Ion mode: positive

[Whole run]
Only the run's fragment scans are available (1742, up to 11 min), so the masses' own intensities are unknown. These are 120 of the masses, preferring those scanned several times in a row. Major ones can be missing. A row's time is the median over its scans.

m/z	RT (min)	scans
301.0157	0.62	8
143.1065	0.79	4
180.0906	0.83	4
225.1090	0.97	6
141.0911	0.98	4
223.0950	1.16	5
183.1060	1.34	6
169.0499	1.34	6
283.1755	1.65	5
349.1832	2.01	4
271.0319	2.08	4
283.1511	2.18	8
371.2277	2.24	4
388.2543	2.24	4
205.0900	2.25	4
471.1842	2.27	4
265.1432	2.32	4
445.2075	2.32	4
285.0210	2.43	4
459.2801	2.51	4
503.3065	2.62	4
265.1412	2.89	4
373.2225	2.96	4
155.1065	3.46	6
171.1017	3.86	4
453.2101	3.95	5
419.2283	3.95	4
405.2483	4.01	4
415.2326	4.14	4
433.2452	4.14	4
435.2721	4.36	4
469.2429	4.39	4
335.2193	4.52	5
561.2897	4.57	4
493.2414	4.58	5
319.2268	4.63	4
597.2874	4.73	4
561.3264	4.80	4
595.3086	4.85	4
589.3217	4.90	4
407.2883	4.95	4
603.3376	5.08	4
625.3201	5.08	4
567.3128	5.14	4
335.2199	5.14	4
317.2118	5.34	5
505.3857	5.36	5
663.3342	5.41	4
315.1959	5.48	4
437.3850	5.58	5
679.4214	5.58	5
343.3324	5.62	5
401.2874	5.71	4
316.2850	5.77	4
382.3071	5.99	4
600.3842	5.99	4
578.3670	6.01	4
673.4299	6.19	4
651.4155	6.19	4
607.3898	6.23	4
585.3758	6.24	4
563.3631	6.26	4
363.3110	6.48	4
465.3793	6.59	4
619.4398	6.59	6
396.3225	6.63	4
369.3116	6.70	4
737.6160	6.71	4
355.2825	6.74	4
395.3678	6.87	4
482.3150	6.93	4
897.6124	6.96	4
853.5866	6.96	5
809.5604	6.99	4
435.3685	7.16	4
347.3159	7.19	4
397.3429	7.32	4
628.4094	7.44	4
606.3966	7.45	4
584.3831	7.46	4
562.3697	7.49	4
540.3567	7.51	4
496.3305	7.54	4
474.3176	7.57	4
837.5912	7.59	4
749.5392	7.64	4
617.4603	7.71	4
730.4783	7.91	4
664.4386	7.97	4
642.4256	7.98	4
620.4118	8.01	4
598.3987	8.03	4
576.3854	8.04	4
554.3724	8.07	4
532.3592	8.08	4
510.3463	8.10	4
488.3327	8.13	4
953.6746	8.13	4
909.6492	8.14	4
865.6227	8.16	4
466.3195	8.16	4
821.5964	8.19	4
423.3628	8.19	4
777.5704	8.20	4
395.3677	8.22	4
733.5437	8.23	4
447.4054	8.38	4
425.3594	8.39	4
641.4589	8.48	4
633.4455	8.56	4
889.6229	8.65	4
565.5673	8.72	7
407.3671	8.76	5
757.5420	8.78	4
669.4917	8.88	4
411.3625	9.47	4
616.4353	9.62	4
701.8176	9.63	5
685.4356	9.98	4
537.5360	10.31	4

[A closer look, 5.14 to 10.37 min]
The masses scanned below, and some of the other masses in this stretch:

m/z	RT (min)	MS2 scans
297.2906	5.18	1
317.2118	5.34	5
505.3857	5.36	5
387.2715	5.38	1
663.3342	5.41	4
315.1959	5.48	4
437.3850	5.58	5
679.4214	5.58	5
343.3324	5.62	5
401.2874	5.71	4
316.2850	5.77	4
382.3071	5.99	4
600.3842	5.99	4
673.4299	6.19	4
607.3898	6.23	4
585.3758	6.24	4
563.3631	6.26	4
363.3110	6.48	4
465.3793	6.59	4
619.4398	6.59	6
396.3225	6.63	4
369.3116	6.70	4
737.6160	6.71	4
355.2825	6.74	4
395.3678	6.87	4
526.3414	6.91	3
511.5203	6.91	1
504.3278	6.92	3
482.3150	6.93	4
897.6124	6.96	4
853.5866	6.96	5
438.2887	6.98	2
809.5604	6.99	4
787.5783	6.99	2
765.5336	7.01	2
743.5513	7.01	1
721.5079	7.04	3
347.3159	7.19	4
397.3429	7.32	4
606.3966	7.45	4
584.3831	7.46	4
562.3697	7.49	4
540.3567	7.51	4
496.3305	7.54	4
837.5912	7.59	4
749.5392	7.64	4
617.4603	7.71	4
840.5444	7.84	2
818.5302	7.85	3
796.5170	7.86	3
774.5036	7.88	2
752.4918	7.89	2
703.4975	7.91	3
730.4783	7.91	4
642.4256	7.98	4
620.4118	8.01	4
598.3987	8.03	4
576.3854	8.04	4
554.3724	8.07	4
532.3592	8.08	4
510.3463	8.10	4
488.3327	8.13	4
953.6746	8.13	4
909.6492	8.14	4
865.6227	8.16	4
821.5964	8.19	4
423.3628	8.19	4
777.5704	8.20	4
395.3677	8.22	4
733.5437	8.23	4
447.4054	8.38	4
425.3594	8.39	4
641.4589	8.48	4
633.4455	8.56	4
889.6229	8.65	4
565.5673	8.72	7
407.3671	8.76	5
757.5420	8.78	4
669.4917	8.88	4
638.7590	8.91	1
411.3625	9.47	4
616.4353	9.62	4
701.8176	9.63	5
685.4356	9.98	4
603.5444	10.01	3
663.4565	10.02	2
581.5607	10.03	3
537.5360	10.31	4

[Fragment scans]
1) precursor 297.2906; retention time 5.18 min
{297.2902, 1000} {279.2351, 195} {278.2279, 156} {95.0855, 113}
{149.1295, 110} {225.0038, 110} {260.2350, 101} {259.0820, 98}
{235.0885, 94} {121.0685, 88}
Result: Small ions: 95.0855 C7H11+. Formula: undetermined. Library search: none.

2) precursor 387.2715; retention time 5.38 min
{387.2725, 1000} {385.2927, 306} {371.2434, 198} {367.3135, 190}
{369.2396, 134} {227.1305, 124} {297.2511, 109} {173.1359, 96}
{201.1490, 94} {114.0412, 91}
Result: Formula: undetermined. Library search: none.

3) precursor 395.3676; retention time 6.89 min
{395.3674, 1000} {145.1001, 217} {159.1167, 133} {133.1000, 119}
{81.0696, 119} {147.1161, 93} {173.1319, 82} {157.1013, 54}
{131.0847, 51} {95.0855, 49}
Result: Tentative composition C29H47+. Class: Steroids and steroid derivatives.
Annotated peaks:
395.3674 C29H47+ precursor
173.1319 C13H17+
159.1167 C12H15+
157.1013 C12H13+
147.1161 C11H15+
145.1001 C11H13+
133.1000 C10H13+
131.0847 C10H11+
95.0855 C7H11+
81.0696 C6H9+
Candidates, with the chance of each:
Ikshusterol, CCC(CCC(C)C1CCC2C3C(O)C=C4CC(O)CCC4(C)C3CCC12C)C(C)C as [M+H-2H2O]+ (0.19)
Stigmast-4-ene-3,6-diol, CCC(CCC(C)C1CCC2C3CC(O)C4=CC(O)CCC4(C)C3CCC12C)C(C)C as [M+H-2H2O]+ (0.04)
CCC(CCC(C)C1CCC2C3C=CC4=CC=CCC4(C)C3CCC12C)C(C)C as [M+H]+ (0.04)
something else (0.73)

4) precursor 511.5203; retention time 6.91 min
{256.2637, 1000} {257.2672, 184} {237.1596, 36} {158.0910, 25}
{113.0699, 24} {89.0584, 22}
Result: The ion at 256.2637 would be the monomer if this is a proton-bound dimer. Candidate ion formulas, none certain: C32H67N2O2+, score 0.70. The first would be C32H66N2O2 as [M+H]+. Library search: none.

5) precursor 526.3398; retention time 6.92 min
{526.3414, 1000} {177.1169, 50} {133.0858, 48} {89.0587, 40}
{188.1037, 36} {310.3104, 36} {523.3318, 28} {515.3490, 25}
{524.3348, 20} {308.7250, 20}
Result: Small ions: 133.0858 C6H13O3+. Formula: undetermined. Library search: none.

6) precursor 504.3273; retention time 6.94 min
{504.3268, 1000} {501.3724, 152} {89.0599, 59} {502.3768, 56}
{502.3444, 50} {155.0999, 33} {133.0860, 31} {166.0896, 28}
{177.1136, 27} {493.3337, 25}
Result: Small ions: 133.0860 C6H13O3+, 89.0599 C4H9O2+. Formula: undetermined. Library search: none.

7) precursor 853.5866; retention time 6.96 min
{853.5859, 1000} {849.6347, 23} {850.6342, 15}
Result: Tentative composition C42H86NaO15+. This ion alone may not settle the call.

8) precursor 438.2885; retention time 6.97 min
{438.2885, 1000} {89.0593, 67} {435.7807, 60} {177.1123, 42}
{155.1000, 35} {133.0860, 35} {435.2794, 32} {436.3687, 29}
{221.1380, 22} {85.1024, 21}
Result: Small ions: 133.0860 C6H13O3+, 89.0593 C4H9O2+. Formula: undetermined. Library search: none.

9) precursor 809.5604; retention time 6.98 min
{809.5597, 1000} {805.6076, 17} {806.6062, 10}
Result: Tentative composition C40H82NaO14+. This ion alone may not settle the call.

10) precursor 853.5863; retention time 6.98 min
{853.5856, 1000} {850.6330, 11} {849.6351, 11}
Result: Tentative composition C42H86NaO15+. This ion alone may not settle the call.

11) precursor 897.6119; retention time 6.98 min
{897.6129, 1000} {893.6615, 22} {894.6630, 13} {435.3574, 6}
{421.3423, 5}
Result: Tentative composition C44H90NaO16+. This ion alone may not settle the call.

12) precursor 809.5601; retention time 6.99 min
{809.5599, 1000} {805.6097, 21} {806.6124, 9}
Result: Tentative composition C40H82NaO14+. This ion alone may not settle the call.

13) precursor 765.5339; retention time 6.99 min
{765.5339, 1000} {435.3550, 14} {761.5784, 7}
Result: Tentative composition C38H78NaO13+. This ion alone may not settle the call.

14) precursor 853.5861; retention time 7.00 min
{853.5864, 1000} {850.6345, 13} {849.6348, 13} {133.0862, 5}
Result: Tentative composition C42H86NaO15+. This ion alone may not settle the call.

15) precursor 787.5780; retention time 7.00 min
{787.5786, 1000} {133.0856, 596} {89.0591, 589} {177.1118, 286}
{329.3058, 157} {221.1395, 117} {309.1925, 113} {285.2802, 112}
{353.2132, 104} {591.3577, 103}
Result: C40H83O14+; most likely C40H82O14 as [M+H]+. No structure assigned.
Annotated peaks:
787.5786 C40H83O14+ precursor
591.3577 C26H55O14+
329.3058 C20H41O3+
177.1118 C8H17O4+
133.0856 C6H13O3+
89.0591 C4H9O2+
Candidates for C40H82O14 [M+H]+, with the chance of each:
CCCCCCCCCCCCCCOCCOCCOCCOCCOCCOCCOCCOCCOCCOCCOCCOCCOCCO (0.35)
something else (0.65)

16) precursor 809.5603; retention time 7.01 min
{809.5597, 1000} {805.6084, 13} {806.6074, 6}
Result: Elutes with scan 15, and the two masses fit one molecule, C40H82O14, as [M+H]+ there and [M+Na]+ here. That would make the ion C40H82NaO14+.

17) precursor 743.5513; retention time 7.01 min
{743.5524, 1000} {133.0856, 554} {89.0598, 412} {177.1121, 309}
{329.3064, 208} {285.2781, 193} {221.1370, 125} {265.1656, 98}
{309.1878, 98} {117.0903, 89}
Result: C38H79O13+; most likely C38H78O13 as [M+H]+. No structure assigned.
Annotated peaks:
743.5524 C38H79O13+ precursor
285.2781 C18H37O2+
221.1370 C10H21O5+
177.1121 C8H17O4+
133.0856 C6H13O3+
117.0903 C6H13O2+
89.0598 C4H9O2+
Candidates for C38H78O13 [M+H]+, with the chance of each:
CCCCCCCCCCCCCCOCCOCCOCCOCCOCCOCCOCCOCCOCCOCCOCCOCCO (0.46)
something else (0.54)

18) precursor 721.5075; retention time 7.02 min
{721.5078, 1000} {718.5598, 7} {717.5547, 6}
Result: Composition C36H74NaO12+; not identified further. This ion alone may not settle the call.

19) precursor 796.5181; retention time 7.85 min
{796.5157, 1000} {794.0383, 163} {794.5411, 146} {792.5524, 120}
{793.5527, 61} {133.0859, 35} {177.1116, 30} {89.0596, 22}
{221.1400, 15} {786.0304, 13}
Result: Small ions: 133.0859 C6H13O3+, 89.0596 C4H9O2+. Formula: undetermined. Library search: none.

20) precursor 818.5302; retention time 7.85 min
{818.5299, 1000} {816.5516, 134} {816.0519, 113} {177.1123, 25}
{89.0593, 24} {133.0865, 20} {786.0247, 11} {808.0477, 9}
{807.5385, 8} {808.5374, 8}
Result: Tentative composition C46H77NO9P+. A better scan would help confirm this.

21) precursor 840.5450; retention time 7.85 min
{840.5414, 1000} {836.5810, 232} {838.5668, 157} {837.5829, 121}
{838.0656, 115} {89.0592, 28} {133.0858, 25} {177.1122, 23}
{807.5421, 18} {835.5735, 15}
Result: Small ions: 133.0858 C6H13O3+, 89.0592 C4H9O2+. Formula: undetermined. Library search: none.

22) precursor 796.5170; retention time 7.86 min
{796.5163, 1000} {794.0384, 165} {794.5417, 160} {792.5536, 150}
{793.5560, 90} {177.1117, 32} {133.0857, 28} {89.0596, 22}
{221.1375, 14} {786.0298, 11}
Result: Small ions: 133.0857 C6H13O3+, 89.0596 C4H9O2+. Formula: undetermined. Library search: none.

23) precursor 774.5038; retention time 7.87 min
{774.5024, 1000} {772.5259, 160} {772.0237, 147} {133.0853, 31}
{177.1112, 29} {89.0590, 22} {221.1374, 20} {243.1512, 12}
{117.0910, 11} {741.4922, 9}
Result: Small ions: 117.0910 C6H13O2+, 89.0590 C4H9O2+. Formula: undetermined. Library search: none.

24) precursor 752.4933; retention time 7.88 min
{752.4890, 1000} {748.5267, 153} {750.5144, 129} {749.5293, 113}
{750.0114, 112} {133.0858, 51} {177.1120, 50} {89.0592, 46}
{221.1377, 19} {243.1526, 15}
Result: Small ions: 133.0858 C6H13O3+, 89.0592 C4H9O2+. Formula: undetermined. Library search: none.

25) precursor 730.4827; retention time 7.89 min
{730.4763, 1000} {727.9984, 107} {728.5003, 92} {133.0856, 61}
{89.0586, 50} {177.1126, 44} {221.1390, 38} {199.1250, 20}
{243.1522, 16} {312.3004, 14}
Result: Small ions: 133.0856 C6H13O3+. Formula: undetermined. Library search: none.

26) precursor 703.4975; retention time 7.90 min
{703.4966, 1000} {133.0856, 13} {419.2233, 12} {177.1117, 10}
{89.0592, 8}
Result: C36H72NaO11+; most likely C36H72O11 as [M+Na]+. No structure assigned. A better scan would help confirm this.
Annotated peaks:
703.4966 C36H72NaO11+ precursor
419.2233 C18H36NaO9+
177.1117 C8H17O4+
133.0856 C6H13O3+
89.0592 C4H9O2+
Candidates for C36H72O11 [M+Na]+, with the chance of each:
CCCCCCCCCCCCCCCCCC(=O)OCCOCCOCCOCCOCCOCCOCCOCCOCCO (0.35)
something else (0.65)

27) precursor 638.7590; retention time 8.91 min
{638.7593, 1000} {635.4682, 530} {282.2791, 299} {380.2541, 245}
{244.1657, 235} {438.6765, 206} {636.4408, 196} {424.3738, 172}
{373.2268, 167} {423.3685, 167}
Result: Formula: undetermined. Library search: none.

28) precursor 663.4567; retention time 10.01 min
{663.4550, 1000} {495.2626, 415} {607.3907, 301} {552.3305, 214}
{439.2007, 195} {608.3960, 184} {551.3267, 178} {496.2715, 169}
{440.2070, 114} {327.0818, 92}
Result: Likely Tris(2,4-di-tert-butylphenyl)phosphate, CC(C)(C)c1ccc(OP(=O)(Oc2ccc(C(C)(C)C)cc2C(C)(C)C)Oc2ccc(C(C)(C)C)cc2C(C)(C)C)c(C(C)(C)C)c1 (C42H63O4P, [M+H]+).

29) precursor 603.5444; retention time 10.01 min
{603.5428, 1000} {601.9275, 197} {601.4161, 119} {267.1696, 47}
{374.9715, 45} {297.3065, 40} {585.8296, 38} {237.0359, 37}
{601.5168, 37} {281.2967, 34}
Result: Tentative composition C36H72N2NaO3+. This ion alone may not settle the call.

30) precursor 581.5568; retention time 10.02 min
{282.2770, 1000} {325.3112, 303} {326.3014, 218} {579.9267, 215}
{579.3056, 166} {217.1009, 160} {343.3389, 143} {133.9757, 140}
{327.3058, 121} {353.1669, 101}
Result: Formula: undetermined. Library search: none.

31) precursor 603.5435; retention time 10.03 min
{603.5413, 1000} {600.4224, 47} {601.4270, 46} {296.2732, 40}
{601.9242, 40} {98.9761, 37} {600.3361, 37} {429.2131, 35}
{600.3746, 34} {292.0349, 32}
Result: Composition C36H72N2NaO3+; not identified further. This ion alone may not settle the call.

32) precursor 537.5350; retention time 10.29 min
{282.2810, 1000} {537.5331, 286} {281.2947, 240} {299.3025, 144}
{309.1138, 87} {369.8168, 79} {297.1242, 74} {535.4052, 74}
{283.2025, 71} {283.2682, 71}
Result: Tentative composition C34H69N2O2+.

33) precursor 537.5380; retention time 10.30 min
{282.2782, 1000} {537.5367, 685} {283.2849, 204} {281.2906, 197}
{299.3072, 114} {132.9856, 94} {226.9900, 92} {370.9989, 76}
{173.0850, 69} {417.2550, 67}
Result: C34H69N2O2+; most likely C34H68N2O2 as [M+H]+. No structure assigned. A better scan would help confirm this.
Annotated peaks:
537.5367 C34H69N2O2+ precursor
282.2782 C18H36NO+
Candidates for C34H68N2O2 [M+H]+, with the chance of each:
N-[2-(hexadecanoylamino)ethyl]hexadecanamide, CCCCCCCCCCCCCCCC(=O)NCCNC(=O)CCCCCCCCCCCCCCC (0.26)
2-hexyl-N-[2-(2-hexyldecanoylamino)ethyl]decanamide, CCCCCCCCC(CCCCCC)C(=O)NCCNC(=O)C(CCCCCC)CCCCCCCC (0.05)
something else (0.69)

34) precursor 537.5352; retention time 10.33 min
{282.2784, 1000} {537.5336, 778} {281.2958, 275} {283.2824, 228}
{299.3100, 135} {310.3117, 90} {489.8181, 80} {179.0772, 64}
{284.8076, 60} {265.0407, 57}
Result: [M+H]+ of C34H68N2O2; a weak lead is N-[2-(hexadecanoylamino)ethyl]hexadecanamide, CCCCCCCCCCCCCCCC(=O)NCCNC(=O)CCCCCCCCCCCCCCC or something close to it.
Annotated peaks:
537.5336 C34H69N2O2+ precursor
282.2784 C18H36NO+
281.2958 C18H37N2+

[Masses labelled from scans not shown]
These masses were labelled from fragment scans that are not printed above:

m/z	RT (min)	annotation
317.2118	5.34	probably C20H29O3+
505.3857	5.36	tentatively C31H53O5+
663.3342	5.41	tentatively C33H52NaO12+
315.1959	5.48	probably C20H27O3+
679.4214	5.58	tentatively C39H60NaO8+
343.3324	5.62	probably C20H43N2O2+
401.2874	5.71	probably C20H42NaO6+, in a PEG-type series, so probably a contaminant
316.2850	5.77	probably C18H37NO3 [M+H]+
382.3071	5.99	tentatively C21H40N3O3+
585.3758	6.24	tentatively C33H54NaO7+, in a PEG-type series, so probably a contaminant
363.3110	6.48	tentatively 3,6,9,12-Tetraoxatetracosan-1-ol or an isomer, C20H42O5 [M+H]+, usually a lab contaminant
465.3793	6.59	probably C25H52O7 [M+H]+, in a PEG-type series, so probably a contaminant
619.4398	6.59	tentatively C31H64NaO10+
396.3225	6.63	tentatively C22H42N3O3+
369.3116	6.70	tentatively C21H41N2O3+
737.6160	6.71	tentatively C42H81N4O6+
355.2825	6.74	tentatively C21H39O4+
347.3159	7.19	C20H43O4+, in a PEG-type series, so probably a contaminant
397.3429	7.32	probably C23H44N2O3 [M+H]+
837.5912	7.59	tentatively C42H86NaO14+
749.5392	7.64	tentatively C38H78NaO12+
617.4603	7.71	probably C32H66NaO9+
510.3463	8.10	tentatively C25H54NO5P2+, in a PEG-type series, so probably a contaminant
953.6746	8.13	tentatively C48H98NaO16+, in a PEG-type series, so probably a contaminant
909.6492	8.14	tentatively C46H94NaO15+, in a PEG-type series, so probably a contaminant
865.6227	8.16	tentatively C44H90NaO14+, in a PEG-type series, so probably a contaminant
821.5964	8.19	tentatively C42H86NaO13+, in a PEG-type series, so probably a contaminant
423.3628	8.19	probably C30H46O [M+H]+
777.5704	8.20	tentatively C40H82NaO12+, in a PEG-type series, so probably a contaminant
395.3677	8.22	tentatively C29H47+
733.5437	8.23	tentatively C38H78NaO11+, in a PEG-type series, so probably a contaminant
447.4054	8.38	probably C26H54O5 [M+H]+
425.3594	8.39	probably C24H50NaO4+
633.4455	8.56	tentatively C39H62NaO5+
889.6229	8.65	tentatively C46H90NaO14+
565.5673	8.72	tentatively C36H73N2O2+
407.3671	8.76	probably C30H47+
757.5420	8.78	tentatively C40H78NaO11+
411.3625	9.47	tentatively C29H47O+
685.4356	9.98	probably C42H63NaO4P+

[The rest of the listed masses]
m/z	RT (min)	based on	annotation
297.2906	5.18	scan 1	unlabelled
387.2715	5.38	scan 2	unlabelled
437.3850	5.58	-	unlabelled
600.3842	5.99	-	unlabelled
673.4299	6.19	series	probably an ethoxylated polymer, in a series with steps of C2H4O
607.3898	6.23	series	probably an ethoxylated polymer, in a series with steps of C2H4O
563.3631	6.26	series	probably an ethoxylated polymer, in a series with steps of C2H4O
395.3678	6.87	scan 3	tentatively C29H47+
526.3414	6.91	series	probably an ethoxylated polymer, in a series with steps of C2H4O
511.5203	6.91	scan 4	unlabelled
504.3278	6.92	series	probably an ethoxylated polymer, in a series with steps of C2H4O
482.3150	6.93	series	probably an ethoxylated polymer, in a series with steps of C2H4O
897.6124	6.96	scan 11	tentatively C44H90NaO16+
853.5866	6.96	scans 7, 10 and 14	tentatively C42H86NaO15+
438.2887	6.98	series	probably an ethoxylated polymer, in a series with steps of C2H4O
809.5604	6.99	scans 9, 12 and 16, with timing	probably [M+Na]+ of the molecule that gives 787.5783 (C40H82O14), in a PEG-type series, so probably a contaminant
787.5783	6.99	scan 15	probably C40H82O14 [M+H]+, in a PEG-type series, so probably a contaminant
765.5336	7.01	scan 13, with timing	probably [M+Na]+ of the molecule that gives 743.5513 (C38H78O13), in a PEG-type series, so probably a contaminant
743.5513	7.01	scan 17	probably C38H78O13 [M+H]+, in a PEG-type series, so probably a contaminant
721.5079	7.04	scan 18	probably C36H74NaO12+
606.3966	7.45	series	probably an ethoxylated polymer, in a series with steps of C2H4O
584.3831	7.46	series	probably an ethoxylated polymer, in a series with steps of C2H4O
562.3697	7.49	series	probably an ethoxylated polymer, in a series with steps of C2H4O
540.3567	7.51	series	probably an ethoxylated polymer, in a series with steps of C2H4O
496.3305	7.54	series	probably an ethoxylated polymer, in a series with steps of C2H4O
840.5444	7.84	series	probably an ethoxylated polymer, in a series with steps of C2H4O
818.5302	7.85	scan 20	tentatively C46H77NO9P+, in a PEG-type series, so probably a contaminant
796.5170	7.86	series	probably an ethoxylated polymer, in a series with steps of C2H4O
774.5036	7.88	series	probably an ethoxylated polymer, in a series with steps of C2H4O
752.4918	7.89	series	probably an ethoxylated polymer, in a series with steps of C2H4O
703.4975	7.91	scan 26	probably C36H72O11 [M+Na]+
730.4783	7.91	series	probably an ethoxylated polymer, in a series with steps of C2H4O
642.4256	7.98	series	probably an ethoxylated polymer, in a series with steps of C2H4O
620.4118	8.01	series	probably an ethoxylated polymer, in a series with steps of C2H4O
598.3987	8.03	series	probably an ethoxylated polymer, in a series with steps of C2H4O
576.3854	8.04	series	probably an ethoxylated polymer, in a series with steps of C2H4O
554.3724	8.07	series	probably an ethoxylated polymer, in a series with steps of C2H4O
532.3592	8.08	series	probably an ethoxylated polymer, in a series with steps of C2H4O
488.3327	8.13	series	probably an ethoxylated polymer, in a series with steps of C2H4O
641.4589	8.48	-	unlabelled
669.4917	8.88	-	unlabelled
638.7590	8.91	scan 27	unlabelled
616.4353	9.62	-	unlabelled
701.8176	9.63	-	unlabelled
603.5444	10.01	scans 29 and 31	tentatively C36H72N2NaO3+
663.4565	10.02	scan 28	likely Tris(2,4-di-tert-butylphenyl)phosphate, C42H63O4P [M+H]+, usually a lab contaminant
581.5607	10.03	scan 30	unlabelled
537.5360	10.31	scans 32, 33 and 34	tentatively N-[2-(hexadecanoylamino)ethyl]hexadecanamide or an isomer, C34H68N2O2 [M+H]+, usually a lab contaminant

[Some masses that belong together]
- At 6.99 min, 2 masses probably come from one molecule, C40H82O14, in a PEG-type series, so probably a contaminant: 787.5783 [M+H]+ and 809.5604 [M+Na]+.
- At 7.01 min, 2 masses probably come from one molecule, C38H78O13, in a PEG-type series, so probably a contaminant: 743.5513 [M+H]+ and 765.5336 [M+Na]+.